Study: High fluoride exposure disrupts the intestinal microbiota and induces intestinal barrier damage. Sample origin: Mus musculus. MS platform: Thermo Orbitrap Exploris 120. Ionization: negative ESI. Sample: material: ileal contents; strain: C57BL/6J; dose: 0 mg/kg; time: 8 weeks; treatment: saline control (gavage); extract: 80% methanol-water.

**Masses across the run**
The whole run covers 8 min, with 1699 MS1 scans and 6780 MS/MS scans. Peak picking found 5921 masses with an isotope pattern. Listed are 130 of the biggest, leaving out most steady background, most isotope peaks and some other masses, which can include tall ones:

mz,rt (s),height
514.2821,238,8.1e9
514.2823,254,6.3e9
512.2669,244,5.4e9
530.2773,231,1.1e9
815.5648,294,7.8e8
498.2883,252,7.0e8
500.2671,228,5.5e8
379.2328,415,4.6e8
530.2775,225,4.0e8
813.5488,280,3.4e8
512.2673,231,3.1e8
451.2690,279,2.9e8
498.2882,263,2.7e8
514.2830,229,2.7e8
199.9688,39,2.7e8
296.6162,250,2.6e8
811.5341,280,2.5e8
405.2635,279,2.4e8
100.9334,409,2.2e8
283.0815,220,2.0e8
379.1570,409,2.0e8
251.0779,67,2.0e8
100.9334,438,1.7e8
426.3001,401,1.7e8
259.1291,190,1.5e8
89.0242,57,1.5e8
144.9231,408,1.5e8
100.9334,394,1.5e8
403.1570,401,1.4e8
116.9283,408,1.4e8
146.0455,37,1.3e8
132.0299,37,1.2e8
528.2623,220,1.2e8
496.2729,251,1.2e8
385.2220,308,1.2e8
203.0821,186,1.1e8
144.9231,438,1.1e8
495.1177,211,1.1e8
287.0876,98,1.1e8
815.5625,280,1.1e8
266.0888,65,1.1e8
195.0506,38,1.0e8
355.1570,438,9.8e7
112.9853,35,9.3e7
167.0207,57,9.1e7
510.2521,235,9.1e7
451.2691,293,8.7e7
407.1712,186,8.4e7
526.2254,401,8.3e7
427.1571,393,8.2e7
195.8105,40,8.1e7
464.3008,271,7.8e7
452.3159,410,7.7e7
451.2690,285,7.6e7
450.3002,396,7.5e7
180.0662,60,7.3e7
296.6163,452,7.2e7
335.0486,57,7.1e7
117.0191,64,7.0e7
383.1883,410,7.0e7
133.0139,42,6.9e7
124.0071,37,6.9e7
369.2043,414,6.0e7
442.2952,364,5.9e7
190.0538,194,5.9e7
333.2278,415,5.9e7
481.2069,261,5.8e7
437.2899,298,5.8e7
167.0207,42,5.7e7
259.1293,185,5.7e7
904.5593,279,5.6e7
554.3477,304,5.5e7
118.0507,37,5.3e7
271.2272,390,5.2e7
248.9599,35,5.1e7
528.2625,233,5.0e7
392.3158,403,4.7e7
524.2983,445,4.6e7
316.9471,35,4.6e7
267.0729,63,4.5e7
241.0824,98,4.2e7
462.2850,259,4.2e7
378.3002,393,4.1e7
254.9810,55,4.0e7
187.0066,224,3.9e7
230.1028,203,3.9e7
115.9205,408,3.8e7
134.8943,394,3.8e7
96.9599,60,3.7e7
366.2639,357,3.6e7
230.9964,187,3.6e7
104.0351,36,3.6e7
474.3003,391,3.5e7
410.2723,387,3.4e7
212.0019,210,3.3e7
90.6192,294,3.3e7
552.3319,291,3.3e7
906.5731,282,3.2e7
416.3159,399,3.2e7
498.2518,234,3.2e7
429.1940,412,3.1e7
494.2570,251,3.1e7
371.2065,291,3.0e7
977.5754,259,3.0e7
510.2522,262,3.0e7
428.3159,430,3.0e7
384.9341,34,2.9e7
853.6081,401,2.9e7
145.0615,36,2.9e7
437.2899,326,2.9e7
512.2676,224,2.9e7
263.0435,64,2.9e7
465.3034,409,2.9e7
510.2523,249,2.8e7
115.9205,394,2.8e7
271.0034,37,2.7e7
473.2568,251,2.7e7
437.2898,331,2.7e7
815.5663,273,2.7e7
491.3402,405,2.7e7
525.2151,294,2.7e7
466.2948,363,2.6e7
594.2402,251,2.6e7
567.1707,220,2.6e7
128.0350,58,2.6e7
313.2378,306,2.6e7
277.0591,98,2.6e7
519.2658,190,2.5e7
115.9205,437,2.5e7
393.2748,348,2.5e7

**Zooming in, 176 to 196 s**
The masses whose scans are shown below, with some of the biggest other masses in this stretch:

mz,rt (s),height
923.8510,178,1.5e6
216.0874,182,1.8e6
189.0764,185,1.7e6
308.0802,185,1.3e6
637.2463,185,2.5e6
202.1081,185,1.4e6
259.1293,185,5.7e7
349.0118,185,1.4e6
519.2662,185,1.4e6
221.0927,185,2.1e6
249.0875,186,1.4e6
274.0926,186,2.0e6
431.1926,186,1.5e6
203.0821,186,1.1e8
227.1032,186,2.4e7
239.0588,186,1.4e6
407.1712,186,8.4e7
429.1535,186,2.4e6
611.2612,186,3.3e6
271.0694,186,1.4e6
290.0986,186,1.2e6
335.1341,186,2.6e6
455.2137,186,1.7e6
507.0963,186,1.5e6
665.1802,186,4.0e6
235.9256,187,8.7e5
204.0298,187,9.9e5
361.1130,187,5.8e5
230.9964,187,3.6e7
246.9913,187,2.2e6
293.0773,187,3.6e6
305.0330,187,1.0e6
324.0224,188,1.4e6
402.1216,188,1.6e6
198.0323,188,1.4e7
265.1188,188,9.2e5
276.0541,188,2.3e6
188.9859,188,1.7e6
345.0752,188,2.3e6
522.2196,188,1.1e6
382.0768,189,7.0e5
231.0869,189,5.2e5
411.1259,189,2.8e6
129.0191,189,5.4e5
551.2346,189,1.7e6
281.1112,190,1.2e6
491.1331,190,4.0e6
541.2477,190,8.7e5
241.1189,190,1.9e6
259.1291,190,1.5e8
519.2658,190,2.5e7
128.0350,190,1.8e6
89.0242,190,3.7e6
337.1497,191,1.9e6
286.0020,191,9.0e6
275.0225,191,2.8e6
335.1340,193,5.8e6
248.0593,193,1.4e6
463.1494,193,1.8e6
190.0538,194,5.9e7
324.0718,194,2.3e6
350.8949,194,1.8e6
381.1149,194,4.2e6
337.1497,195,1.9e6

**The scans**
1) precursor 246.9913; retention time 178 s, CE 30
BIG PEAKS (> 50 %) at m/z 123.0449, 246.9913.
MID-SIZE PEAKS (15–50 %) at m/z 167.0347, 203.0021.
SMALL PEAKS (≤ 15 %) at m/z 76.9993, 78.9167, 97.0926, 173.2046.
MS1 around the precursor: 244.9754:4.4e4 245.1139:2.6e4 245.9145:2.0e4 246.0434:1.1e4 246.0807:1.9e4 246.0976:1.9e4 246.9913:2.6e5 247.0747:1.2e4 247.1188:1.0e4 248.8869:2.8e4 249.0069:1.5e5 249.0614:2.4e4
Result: Ion C8H7O7S-, likely [M-H]- of C8H8O7S; structure open. Likely class: Organic sulfuric acids and derivatives.
Annotated peaks: m/z 246.9913 C8H7O7S- precursor; m/z 203.0021 C7H7O5S- loss of CO2; m/z 167.0347 C8H7O4- loss of SO3; m/z 123.0449 C7H7O2-
Ranked candidates for C8H8O7S [M-H]-: 2-[4-hydroxy-3-(sulfooxy)phenyl]acetic acid, O=C(O)Cc1ccc(O)c(OS(=O)(=O)O)c1 (12%); Sulfonyloxydihydroxyphenylacetic acid, O=C(O)Cc1ccc(OS(=O)(=O)O)c(O)c1 (9%); something else (79%)

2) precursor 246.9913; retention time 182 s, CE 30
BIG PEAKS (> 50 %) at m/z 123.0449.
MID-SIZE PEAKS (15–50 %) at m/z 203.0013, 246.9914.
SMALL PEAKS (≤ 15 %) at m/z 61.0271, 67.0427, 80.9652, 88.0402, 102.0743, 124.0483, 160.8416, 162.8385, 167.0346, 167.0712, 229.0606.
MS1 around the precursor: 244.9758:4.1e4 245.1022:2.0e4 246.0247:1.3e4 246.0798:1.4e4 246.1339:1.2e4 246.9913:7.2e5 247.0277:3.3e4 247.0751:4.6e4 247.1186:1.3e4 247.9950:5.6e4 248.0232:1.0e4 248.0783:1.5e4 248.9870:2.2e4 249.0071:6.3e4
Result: Ion C8H7O7S-, likely [M-H]- of C8H8O7S; structure open. Likely class: Organic sulfuric acids and derivatives.
Annotated peaks: m/z 246.9914 C8H7O7S- precursor; m/z 203.0013 C7H7O5S- loss of CO2; m/z 167.0346 C8H7O4- loss of SO3; m/z 123.0449 C7H7O2-
Ranked candidates for C8H8O7S [M-H]-: 2-[4-hydroxy-3-(sulfooxy)phenyl]acetic acid, O=C(O)Cc1ccc(O)c(OS(=O)(=O)O)c1 (12%); Sulfonyloxydihydroxyphenylacetic acid, O=C(O)Cc1ccc(OS(=O)(=O)O)c(O)c1 (9%); something else (79%)

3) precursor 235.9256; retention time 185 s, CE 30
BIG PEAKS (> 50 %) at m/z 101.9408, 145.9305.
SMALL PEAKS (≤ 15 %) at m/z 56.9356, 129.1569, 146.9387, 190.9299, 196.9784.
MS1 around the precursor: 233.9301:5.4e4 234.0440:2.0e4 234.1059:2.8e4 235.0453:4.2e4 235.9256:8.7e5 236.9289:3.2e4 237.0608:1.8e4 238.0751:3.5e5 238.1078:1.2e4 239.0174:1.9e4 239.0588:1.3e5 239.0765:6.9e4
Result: Reads as inorganic or metal-containing ion.

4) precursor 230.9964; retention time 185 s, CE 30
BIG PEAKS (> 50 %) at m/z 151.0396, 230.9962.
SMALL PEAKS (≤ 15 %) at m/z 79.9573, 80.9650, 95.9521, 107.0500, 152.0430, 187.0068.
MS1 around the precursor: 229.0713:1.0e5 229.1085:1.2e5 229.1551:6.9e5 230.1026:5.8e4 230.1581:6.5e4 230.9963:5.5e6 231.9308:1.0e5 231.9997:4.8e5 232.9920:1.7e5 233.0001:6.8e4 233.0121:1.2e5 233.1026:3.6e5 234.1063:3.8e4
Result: Ion C8H7O6S-, likely [M-H]- of C8H8O6S; structure open.
Annotated peaks: m/z 230.9962 C8H7O6S- precursor; m/z 151.0396 C8H7O3- loss of SO3
Ranked candidates for C8H8O6S [M-H]-: 2-[4-(sulfooxy)phenyl]acetic acid, O=C(O)Cc1ccc(OS(=O)(=O)O)cc1 (35%); 3-Hydroxyphenylaceitic acid sulfate, O=C(O)Cc1cccc(OS(=O)(=O)O)c1 (4%); something else (61%)

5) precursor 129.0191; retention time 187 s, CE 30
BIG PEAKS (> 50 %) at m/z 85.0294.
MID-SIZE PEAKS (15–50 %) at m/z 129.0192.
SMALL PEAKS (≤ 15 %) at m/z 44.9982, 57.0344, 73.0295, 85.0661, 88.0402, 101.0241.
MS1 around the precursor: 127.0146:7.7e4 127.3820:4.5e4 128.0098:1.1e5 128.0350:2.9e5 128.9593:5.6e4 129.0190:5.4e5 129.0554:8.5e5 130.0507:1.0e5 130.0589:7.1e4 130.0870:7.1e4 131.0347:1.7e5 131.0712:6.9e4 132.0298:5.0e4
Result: Ion C5H5O4-, likely [M-H]- of C5H6O4; structure open.
Annotated peaks: m/z 129.0192 C5H5O4- precursor; m/z 101.0241 C4H5O3- loss of CO; m/z 85.0294 C4H5O2- loss of CO2; m/z 44.9982 CHO2- loss of C4H4O2
Ranked candidates for C5H6O4 [M-H]-: Citraconic acid, CC(=CC(=O)O)C(=O)O (34%); 2-methyl-3,4-dioxobutanoic acid, CC(C(=O)O)C(=O)C=O (7%); O=C1CCC(C(=O)O)O1 (4%); 2,5-dioxopentanoic acid, O=CCCC(=O)C(=O)O (4%); something else (51%)

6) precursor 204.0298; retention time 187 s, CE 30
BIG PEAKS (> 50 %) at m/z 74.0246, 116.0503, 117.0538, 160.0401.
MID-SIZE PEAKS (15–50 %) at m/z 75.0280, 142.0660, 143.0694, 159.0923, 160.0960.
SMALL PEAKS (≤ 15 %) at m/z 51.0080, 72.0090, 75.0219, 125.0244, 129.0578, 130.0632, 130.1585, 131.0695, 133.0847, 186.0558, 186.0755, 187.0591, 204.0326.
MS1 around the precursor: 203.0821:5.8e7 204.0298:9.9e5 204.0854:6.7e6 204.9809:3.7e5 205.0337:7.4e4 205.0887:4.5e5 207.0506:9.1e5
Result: Ion C10H6NO4-, likely [M-H]- of C10H7NO4; structure open. The spectrum may be mixed.

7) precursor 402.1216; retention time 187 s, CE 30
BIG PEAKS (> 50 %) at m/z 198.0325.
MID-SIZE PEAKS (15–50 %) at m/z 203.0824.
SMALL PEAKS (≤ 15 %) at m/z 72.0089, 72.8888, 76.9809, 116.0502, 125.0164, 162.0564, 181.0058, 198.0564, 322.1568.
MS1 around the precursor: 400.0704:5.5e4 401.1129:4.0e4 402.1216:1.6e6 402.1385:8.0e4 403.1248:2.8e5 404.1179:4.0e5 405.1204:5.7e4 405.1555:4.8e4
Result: The ion is C20H21ClN3O4-.
Annotated peaks: m/z 203.0824 C11H11N2O2-; m/z 198.0325 C9H9ClNO2-; m/z 181.0058 C9H6ClO2-; m/z 162.0564 C9H8NO2-

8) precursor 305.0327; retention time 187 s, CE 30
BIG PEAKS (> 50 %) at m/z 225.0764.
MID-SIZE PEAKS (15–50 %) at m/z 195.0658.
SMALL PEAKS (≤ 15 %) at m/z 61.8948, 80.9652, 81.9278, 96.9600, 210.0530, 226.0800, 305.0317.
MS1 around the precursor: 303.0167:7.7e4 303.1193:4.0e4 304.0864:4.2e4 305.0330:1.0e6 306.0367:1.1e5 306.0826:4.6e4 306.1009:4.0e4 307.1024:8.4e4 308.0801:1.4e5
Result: Candidate ion formulas, none certain: C11H13O8S- 0.88. The first would be C11H14O8S as [M-H]-. Assuming C11H13O8S-: assigned product ions: 225.0764 C11H13O5-, 195.0658 C10H11O4-. Losses from the precursor: SO3 to 225.0764.

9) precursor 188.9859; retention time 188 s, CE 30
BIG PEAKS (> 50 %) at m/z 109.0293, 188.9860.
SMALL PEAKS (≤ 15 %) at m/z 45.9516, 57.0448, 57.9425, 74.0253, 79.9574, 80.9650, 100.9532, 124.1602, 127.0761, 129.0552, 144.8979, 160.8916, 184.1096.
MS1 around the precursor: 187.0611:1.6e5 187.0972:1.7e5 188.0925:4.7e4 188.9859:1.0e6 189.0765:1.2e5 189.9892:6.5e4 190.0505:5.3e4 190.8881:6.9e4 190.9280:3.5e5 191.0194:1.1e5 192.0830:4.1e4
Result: Tentatively Pyrocatechol sulfate, O=S(=O)(O)Oc1ccccc1O (C6H6O5S, [M-H]-). This scan alone may not settle the call.
Annotated peaks: m/z 188.9860 C6H5O5S- precursor; m/z 109.0293 C6H5O2- loss of SO3
Ranked candidates for C6H6O5S [M-H]-: Pyrocatechol sulfate, O=S(=O)(O)Oc1ccccc1O (51%); 1-hydroxy-4-oxocyclohexa-2,5-diene-1-sulfonic acid, O=C1C=CC(O)(S(=O)(=O)O)C=C1 (4%); Quinol sulfate, O=S(=O)(O)Oc1ccc(O)cc1 (4%); 2,6-dioxocyclohex-3-ene-1-sulfonic acid, O=C1C=CCC(=O)C1S(=O)(=O)O (3%); something else (38%)

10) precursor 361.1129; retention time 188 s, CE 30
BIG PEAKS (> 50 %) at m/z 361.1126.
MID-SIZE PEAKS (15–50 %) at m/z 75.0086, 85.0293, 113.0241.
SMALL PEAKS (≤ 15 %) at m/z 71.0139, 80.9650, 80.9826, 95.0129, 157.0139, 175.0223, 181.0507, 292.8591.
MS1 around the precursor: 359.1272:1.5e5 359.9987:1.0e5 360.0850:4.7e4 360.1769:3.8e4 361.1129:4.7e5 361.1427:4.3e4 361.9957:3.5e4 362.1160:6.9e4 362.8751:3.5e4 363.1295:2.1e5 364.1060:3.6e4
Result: Tentative composition C15H21O10-.
Annotated peaks: m/z 361.1126 C15H21O10- precursor; m/z 181.0507 C9H9O4-; m/z 157.0139 C6H5O5-; m/z 113.0241 C5H5O3-; m/z 95.0129 C5H3O2-; m/z 85.0293 C4H5O2-; m/z 75.0086 C2H3O3-; m/z 71.0139 C3H3O2-

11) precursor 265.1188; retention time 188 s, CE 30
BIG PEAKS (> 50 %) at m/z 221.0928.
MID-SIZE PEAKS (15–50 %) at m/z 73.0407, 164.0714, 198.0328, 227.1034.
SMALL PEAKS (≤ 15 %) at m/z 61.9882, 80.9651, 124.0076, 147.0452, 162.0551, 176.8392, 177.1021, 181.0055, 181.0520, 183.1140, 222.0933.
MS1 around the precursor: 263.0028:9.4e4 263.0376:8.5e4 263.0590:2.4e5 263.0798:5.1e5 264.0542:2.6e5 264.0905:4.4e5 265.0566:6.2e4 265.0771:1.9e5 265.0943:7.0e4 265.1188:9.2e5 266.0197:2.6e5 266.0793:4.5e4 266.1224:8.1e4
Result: H-Thr-Phe-OH, CC(O)C(N)C(=O)NC(Cc1ccccc1)C(=O)O or a close isomer (C13H18N2O4, [M-H]-). Likely class: Carboxylic acids and derivatives.
Annotated peaks: m/z 227.1034 C10H15N2O4- loss of C3H2; m/z 221.0928 C11H13N2O3- loss of C2H4O; m/z 164.0714 C9H10NO2-; m/z 147.0452 C9H7O2-; m/z 73.0407 C2H5N2O-

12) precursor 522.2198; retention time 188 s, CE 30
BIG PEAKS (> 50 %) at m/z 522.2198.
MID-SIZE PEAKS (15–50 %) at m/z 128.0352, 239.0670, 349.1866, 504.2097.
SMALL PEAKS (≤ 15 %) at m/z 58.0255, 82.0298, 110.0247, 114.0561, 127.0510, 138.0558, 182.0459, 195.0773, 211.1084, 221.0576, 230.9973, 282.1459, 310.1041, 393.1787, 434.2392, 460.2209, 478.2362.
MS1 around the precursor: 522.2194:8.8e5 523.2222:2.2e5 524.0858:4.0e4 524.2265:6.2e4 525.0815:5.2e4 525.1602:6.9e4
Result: Ion C23H32N5O9-, likely [M-H]- of C23H33N5O9; structure open. Likely class: Polypeptides.
Annotated peaks: m/z 522.2198 C23H32N5O9- precursor; m/z 504.2097 C23H30N5O8- loss of H2O; m/z 434.2392 C21H32N5O5- loss of C2O4; m/z 310.1041 C13H16N3O6-; m/z 282.1459 C13H20N3O4-; m/z 239.0670 C10H11N2O5-; m/z 211.1084 C10H15N2O3-; m/z 195.0773 C9H11N2O3-; m/z 138.0558 C7H8NO2-; m/z 128.0352 C5H6NO3-; m/z 127.0510 C5H7N2O2-; m/z 114.0561 C5H8NO2-; m/z 110.0247 C5H4NO2-; m/z 82.0298 C4H4NO-
Ranked candidates for C23H33N5O9 [M-H]-: CC(NC(=O)C(CCC(=O)O)NC(=O)C1CCC(=O)N1)C(=O)N1CCCC1C(=O)N1CCCC1C(=O)O (in silico) (18%); something else (82%)

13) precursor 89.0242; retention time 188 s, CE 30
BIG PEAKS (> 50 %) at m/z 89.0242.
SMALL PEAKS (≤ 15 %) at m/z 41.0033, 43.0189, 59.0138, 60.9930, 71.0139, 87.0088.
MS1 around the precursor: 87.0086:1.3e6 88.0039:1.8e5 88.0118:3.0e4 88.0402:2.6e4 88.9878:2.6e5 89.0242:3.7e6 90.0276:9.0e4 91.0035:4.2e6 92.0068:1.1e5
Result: The ion is C3H5O3-.
Annotated peaks: m/z 89.0242 C3H5O3- precursor; m/z 71.0139 C3H3O2- loss of H2O; m/z 60.9930 CHO3- loss of C2H4; m/z 59.0138 C2H3O2- loss of CH2O; m/z 43.0189 C2H3O- loss of CH2O2; m/z 41.0033 C2HO- loss of CH4O2

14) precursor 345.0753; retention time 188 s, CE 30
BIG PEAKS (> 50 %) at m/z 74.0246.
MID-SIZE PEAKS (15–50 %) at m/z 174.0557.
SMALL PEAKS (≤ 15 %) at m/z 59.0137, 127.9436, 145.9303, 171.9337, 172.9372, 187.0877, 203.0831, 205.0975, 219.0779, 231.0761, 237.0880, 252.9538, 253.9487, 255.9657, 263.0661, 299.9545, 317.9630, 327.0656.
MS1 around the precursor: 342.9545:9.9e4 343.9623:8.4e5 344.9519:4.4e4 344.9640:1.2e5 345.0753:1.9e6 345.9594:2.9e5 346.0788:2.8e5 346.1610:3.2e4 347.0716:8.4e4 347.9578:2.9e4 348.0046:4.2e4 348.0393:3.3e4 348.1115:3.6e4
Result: C13H17N2O7S- fits the precursor's mass; [M-H]- of C13H18N2O7S. Structure not assigned.
Annotated peaks: m/z 174.0557 C10H8NO2-; m/z 74.0246 C2H4NO2-

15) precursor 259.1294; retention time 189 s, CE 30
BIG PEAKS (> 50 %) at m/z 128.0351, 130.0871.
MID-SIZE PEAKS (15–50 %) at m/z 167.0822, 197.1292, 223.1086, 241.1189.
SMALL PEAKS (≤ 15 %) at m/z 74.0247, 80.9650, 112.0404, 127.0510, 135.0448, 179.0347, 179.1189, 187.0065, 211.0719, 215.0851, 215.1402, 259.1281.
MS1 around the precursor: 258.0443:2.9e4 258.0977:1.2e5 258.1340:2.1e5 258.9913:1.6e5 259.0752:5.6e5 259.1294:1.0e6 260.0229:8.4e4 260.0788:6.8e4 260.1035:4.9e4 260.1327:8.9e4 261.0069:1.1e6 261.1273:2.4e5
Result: The ion is C11H19N2O5-. Likely class: Carboxylic acids and derivatives.
Annotated peaks: m/z 259.1281 C11H19N2O5- precursor; m/z 241.1189 C11H17N2O4- loss of H2O; m/z 223.1086 C11H15N2O3- loss of 2 H2O; m/z 211.0719 C9H11N2O4-; m/z 197.1292 C10H17N2O2- loss of CH2O3; m/z 167.0822 C8H11N2O2- loss of C3H8O3; m/z 130.0871 C6H12NO2-; m/z 128.0351 C5H6NO3-

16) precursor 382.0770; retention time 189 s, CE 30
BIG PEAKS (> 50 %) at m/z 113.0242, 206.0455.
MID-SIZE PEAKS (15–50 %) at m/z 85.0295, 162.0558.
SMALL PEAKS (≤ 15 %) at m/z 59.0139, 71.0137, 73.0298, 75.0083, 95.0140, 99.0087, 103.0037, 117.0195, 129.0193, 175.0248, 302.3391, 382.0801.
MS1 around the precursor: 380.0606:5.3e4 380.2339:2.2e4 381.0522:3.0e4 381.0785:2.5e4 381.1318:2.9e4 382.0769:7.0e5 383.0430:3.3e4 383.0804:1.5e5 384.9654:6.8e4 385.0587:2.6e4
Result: Ion C16H16NO10-, likely [M-H]- of C16H17NO10; structure open. Likely class: Organooxygen compounds.
Annotated peaks: m/z 382.0801 C16H16NO10- precursor; m/z 206.0455 C10H8NO4-; m/z 175.0248 C6H7O6-; m/z 162.0558 C9H8NO2-; m/z 129.0193 C5H5O4-; m/z 117.0195 C4H5O4-; m/z 113.0242 C5H5O3-; m/z 103.0037 C3H3O4-; m/z 99.0087 C4H3O3-; m/z 95.0140 C5H3O2-; m/z 85.0295 C4H5O2-; m/z 59.0139 C2H3O2-
Ranked candidates for C16H17NO10 [M-H]-: O=C1CCc2cc(C(=O)O)c(OC3OC(C(=O)O)C(O)C(O)C3O)cc2N1 (in silico) (8%); O=C(O)C1COC(c2ccccc2OC2OC(C(=O)O)C(O)C(O)C2O)=N1 (in silico) (4%); something else (88%)

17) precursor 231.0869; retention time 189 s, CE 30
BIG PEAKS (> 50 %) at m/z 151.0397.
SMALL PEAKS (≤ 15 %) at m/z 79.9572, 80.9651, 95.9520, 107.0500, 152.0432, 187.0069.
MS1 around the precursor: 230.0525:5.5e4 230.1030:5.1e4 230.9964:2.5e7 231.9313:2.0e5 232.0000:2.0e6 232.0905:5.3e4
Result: Ion C10H15O6-, likely [M-H]- of C10H16O6; structure open. The spectrum may be mixed.
Annotated peaks: m/z 151.0397 C8H7O3-

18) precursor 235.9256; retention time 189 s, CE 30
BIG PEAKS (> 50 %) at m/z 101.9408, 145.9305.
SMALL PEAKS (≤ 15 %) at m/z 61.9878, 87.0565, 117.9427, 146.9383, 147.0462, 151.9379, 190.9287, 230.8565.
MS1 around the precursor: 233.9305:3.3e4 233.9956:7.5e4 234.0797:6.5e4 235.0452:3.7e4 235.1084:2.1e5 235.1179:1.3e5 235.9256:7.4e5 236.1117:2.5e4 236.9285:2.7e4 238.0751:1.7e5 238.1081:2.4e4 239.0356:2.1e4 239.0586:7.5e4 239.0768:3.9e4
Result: Reads as inorganic or metal-containing ion.

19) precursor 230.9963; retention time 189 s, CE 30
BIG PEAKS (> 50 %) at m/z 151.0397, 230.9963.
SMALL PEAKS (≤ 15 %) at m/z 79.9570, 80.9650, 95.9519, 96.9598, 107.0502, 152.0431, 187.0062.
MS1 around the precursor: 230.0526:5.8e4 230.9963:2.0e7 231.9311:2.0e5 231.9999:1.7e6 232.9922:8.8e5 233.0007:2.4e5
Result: The ion is C8H7O6S-.
Annotated peaks: m/z 230.9963 C8H7O6S- precursor; m/z 187.0062 C7H7O4S- loss of CO2; m/z 151.0397 C8H7O3- loss of SO3

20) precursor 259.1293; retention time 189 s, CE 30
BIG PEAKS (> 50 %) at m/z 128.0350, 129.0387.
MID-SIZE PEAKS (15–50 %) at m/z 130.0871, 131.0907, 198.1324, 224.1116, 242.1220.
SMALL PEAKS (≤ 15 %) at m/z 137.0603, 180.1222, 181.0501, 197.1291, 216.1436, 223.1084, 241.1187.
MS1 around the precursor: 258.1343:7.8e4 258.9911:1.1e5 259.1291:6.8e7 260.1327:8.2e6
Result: Ion C11H19N2O5-, likely [M-H]- of C11H20N2O5; structure open. Some main peaks are unassigned, so the spectrum may be mixed.

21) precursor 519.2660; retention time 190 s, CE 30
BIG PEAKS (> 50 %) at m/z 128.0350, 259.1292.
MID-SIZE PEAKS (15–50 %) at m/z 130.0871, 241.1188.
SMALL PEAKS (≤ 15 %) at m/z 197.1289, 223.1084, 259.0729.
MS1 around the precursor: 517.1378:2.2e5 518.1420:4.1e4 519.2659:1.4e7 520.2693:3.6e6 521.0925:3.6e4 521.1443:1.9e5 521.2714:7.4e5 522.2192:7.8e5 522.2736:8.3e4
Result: Elutes with scan 20, and together they fit one molecule, C11H20N2O5, as [M-H]- there and [2M-H]- here. The ion is then C22H39N4O10-.
Annotated peaks: m/z 259.1292 C11H19N2O5-; m/z 241.1188 C11H17N2O4-; m/z 223.1084 C11H15N2O3-; m/z 130.0871 C6H12NO2-; m/z 128.0350 C5H6NO3-

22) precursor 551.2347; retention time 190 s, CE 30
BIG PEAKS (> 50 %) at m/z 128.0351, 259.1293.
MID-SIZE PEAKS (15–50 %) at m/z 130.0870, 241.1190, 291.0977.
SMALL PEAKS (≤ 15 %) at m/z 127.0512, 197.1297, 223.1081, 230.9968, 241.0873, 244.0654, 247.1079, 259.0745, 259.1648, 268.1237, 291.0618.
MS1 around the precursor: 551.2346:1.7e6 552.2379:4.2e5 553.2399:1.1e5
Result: The ion is C25H35N4O10-.
Annotated peaks: m/z 291.0977 C14H15N2O5-; m/z 259.1293 C11H19N2O5-; m/z 247.1079 C13H15N2O3-; m/z 241.1190 C11H17N2O4-; m/z 223.1081 C11H15N2O3-; m/z 130.0870 C6H12NO2-; m/z 128.0351 C5H6NO3-; m/z 127.0512 C5H7N2O2-

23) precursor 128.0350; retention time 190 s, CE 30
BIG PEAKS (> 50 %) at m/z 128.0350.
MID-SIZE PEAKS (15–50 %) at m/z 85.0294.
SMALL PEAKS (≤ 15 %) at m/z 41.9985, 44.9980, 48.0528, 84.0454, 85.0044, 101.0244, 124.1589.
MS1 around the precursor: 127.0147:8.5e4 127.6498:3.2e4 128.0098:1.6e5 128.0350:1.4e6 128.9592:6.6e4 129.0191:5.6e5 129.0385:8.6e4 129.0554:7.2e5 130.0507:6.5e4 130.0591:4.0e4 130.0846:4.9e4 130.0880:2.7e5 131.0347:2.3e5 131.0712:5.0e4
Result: Appears at about the same time as scan 20, whose fragments include this mass, so it may be a piece broken off in the ion source. Going by this scan only: The ion is C5H6NO3-. Possibly formed in the source.
Annotated peaks: m/z 128.0350 C5H6NO3- precursor; m/z 101.0244 C4H5O3- loss of HCN; m/z 85.0294 C4H5O2- loss of HNCO; m/z 84.0454 C4H6NO- loss of CO2; m/z 44.9980 CHO2- loss of C4H5NO; m/z 41.9985 CNO- loss of C4H6O2

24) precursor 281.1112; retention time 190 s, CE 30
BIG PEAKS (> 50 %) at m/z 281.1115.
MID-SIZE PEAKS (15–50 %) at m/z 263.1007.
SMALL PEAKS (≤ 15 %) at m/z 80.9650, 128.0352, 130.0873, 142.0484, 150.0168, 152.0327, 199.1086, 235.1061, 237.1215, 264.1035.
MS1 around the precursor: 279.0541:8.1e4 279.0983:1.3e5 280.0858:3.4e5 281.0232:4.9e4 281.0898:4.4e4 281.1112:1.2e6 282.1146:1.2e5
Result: Comes out with scan 20, and together they fit one molecule, C11H20N2O5, as [M-H]- there and [M+Na-2H]- here. That would make the ion C11H18N2NaO5-.
Annotated peaks: m/z 281.1115 C11H18N2NaO5- precursor; m/z 263.1007 C11H16N2NaO4- loss of H2O; m/z 237.1215 C10H18N2NaO3- loss of CO2; m/z 235.1061 C10H16N2NaO3- loss of CH2O2; m/z 199.1086 C9H15N2O3- loss of C2H3NaO2; m/z 150.0168 C5H5NNaO3-; m/z 130.0873 C6H12NO2-; m/z 128.0352 C5H6NO3-

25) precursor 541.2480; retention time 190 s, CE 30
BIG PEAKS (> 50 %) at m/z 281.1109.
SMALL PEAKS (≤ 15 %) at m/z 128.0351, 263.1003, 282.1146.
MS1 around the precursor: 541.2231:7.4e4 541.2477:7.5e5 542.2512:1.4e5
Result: Comes out with scan 20, and together they fit one molecule, C11H20N2O5, as [M-H]- there and [2M+Na-2H]- here. That would make the ion C22H38N4NaO10-.
Annotated peaks: m/z 281.1109 C11H18N2NaO5-

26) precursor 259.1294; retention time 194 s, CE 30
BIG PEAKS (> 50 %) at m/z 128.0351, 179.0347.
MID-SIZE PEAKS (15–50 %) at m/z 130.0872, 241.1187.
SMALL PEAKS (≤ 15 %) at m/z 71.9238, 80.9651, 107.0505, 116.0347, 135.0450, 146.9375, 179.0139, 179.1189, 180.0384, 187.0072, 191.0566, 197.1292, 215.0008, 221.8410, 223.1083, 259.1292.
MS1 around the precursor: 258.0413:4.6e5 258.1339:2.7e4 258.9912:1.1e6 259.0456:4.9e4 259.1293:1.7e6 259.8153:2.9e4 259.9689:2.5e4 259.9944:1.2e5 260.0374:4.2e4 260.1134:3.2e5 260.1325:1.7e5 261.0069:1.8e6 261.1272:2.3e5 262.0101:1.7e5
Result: The ion is C11H19N2O5-. Likely class: Carboxylic acids and derivatives.
Annotated peaks: m/z 259.1292 C11H19N2O5- precursor; m/z 241.1187 C11H17N2O4- loss of H2O; m/z 223.1083 C11H15N2O3- loss of 2 H2O; m/z 197.1292 C10H17N2O2- loss of CH2O3; m/z 135.0450 C8H7O2-; m/z 130.0872 C6H12NO2-; m/z 128.0351 C5H6NO3-

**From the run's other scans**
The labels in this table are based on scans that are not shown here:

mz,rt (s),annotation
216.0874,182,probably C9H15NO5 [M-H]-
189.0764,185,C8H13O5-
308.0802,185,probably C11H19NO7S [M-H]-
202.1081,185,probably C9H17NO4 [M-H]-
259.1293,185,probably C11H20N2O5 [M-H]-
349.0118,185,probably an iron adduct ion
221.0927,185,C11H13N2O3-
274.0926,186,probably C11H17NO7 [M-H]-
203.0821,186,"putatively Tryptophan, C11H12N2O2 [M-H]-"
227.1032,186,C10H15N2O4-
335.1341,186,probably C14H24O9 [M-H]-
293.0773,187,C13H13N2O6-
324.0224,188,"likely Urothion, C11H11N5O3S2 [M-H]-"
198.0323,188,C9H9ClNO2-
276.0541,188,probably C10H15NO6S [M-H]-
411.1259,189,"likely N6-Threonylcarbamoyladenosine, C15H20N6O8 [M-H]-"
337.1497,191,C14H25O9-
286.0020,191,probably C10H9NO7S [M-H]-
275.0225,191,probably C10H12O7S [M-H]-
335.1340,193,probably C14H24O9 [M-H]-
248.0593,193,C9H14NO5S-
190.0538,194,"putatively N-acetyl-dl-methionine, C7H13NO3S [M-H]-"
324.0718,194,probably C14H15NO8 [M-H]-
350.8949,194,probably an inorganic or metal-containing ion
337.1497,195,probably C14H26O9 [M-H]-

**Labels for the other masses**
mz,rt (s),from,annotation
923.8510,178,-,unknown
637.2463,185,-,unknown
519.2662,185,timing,probably [2M-H]- of the molecule that gives 259.1293 (C11H20N2O5)
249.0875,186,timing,probably [M+HCOO]- of the molecule that gives 203.0821 (putatively Tryptophan)
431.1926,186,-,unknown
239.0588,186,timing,probably [M+Cl]- of the molecule that gives 203.0821 (putatively Tryptophan)
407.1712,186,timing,probably [2M-H]- of the molecule that gives 203.0821 (putatively Tryptophan)
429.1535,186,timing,probably [2M+Na-2H]- of the molecule that gives 203.0821 (putatively Tryptophan)
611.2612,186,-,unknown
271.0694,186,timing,probably [M-H+HCOONa]- of the molecule that gives 203.0821 (putatively Tryptophan)
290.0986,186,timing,probably [M+NO3]- of the molecule that gives 227.1032 (C10H16N2O4)
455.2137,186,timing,probably [2M-H]- of the molecule that gives 227.1032 (C10H16N2O4)
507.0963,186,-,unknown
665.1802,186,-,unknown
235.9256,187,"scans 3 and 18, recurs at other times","probably an inorganic or metal-containing ion (perhaps background, or a peak's tail)"
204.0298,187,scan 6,probably C10H7NO4 [M-H]- (the spectrum may be mixed)
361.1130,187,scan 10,tentatively C15H21O10-
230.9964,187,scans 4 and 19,probably C8H8O6S [M-H]-
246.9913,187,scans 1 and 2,probably C8H8O7S [M-H]-
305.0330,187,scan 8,unknown
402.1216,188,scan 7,C20H21ClN3O4-
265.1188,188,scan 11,"H-Thr-Phe-OH or an isomer, C13H18N2O4 [M-H]-"
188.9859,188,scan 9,"tentatively Pyrocatechol sulfate, C6H6O5S [M-H]-"
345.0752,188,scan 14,probably C13H18N2O7S [M-H]-
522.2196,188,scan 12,probably C23H33N5O9 [M-H]-
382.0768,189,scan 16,probably C16H17NO10 [M-H]-
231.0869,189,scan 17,probably C10H16O6 [M-H]- (the spectrum may be mixed)
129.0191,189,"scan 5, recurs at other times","probably C5H6O4 [M-H]- (perhaps background, or a peak's tail)"
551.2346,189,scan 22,C25H35N4O10-
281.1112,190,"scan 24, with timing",probably [M+Na-2H]- of the molecule that gives 259.1291 (C11H20N2O5)
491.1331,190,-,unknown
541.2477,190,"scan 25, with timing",probably [2M+Na-2H]- of the molecule that gives 259.1291 (C11H20N2O5)
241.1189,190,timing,probably [M-H-H2O]- of the molecule that gives 259.1291 (C11H20N2O5)
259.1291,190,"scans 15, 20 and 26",probably C11H20N2O5 [M-H]- (the spectrum may be mixed)
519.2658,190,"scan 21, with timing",probably [2M-H]- of the molecule that gives 259.1291 (C11H20N2O5)
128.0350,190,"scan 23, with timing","C5H6NO3-, probably an in-source fragment of the molecule that gives 551.2346 (C25H35N4O10-)"
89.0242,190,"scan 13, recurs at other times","C3H5O3- (perhaps background, or a peak's tail)"
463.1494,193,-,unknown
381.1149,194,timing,probably [2M-H]- of the molecule that gives 190.0538 (putatively N-acetyl-dl-methionine)

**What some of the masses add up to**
- At 185 s, 2 masses probably come from one molecule, C11H20N2O5: 259.1293 [M-H]- and 519.2662 [2M-H]-.
- At 186 s, 6 masses probably come from one molecule, putatively Tryptophan (C11H12N2O2): 203.0821 [M-H]-, 249.0875 [M+HCOO]-, 239.0588 [M+Cl]-, 271.0694 [M-H+HCOONa]-, 407.1712 [2M-H]- and 429.1535 [2M+Na-2H]-.
- At 186 s, 3 masses probably come from one molecule, C10H16N2O4: 227.1032 [M-H]-, 290.0986 [M+NO3]- and 455.2137 [2M-H]-.
- At 190 s, 5 masses probably come from one molecule, C11H20N2O5: 259.1291 [M-H]-, 281.1112 [M+Na-2H]-, 241.1189 [M-H-H2O]-, 519.2658 [2M-H]- and 541.2477 [2M+Na-2H]-.
- At 194 s, 2 masses probably come from one molecule, putatively N-acetyl-dl-methionine (C7H13NO3S): 190.0538 [M-H]- and 381.1149 [2M-H]-.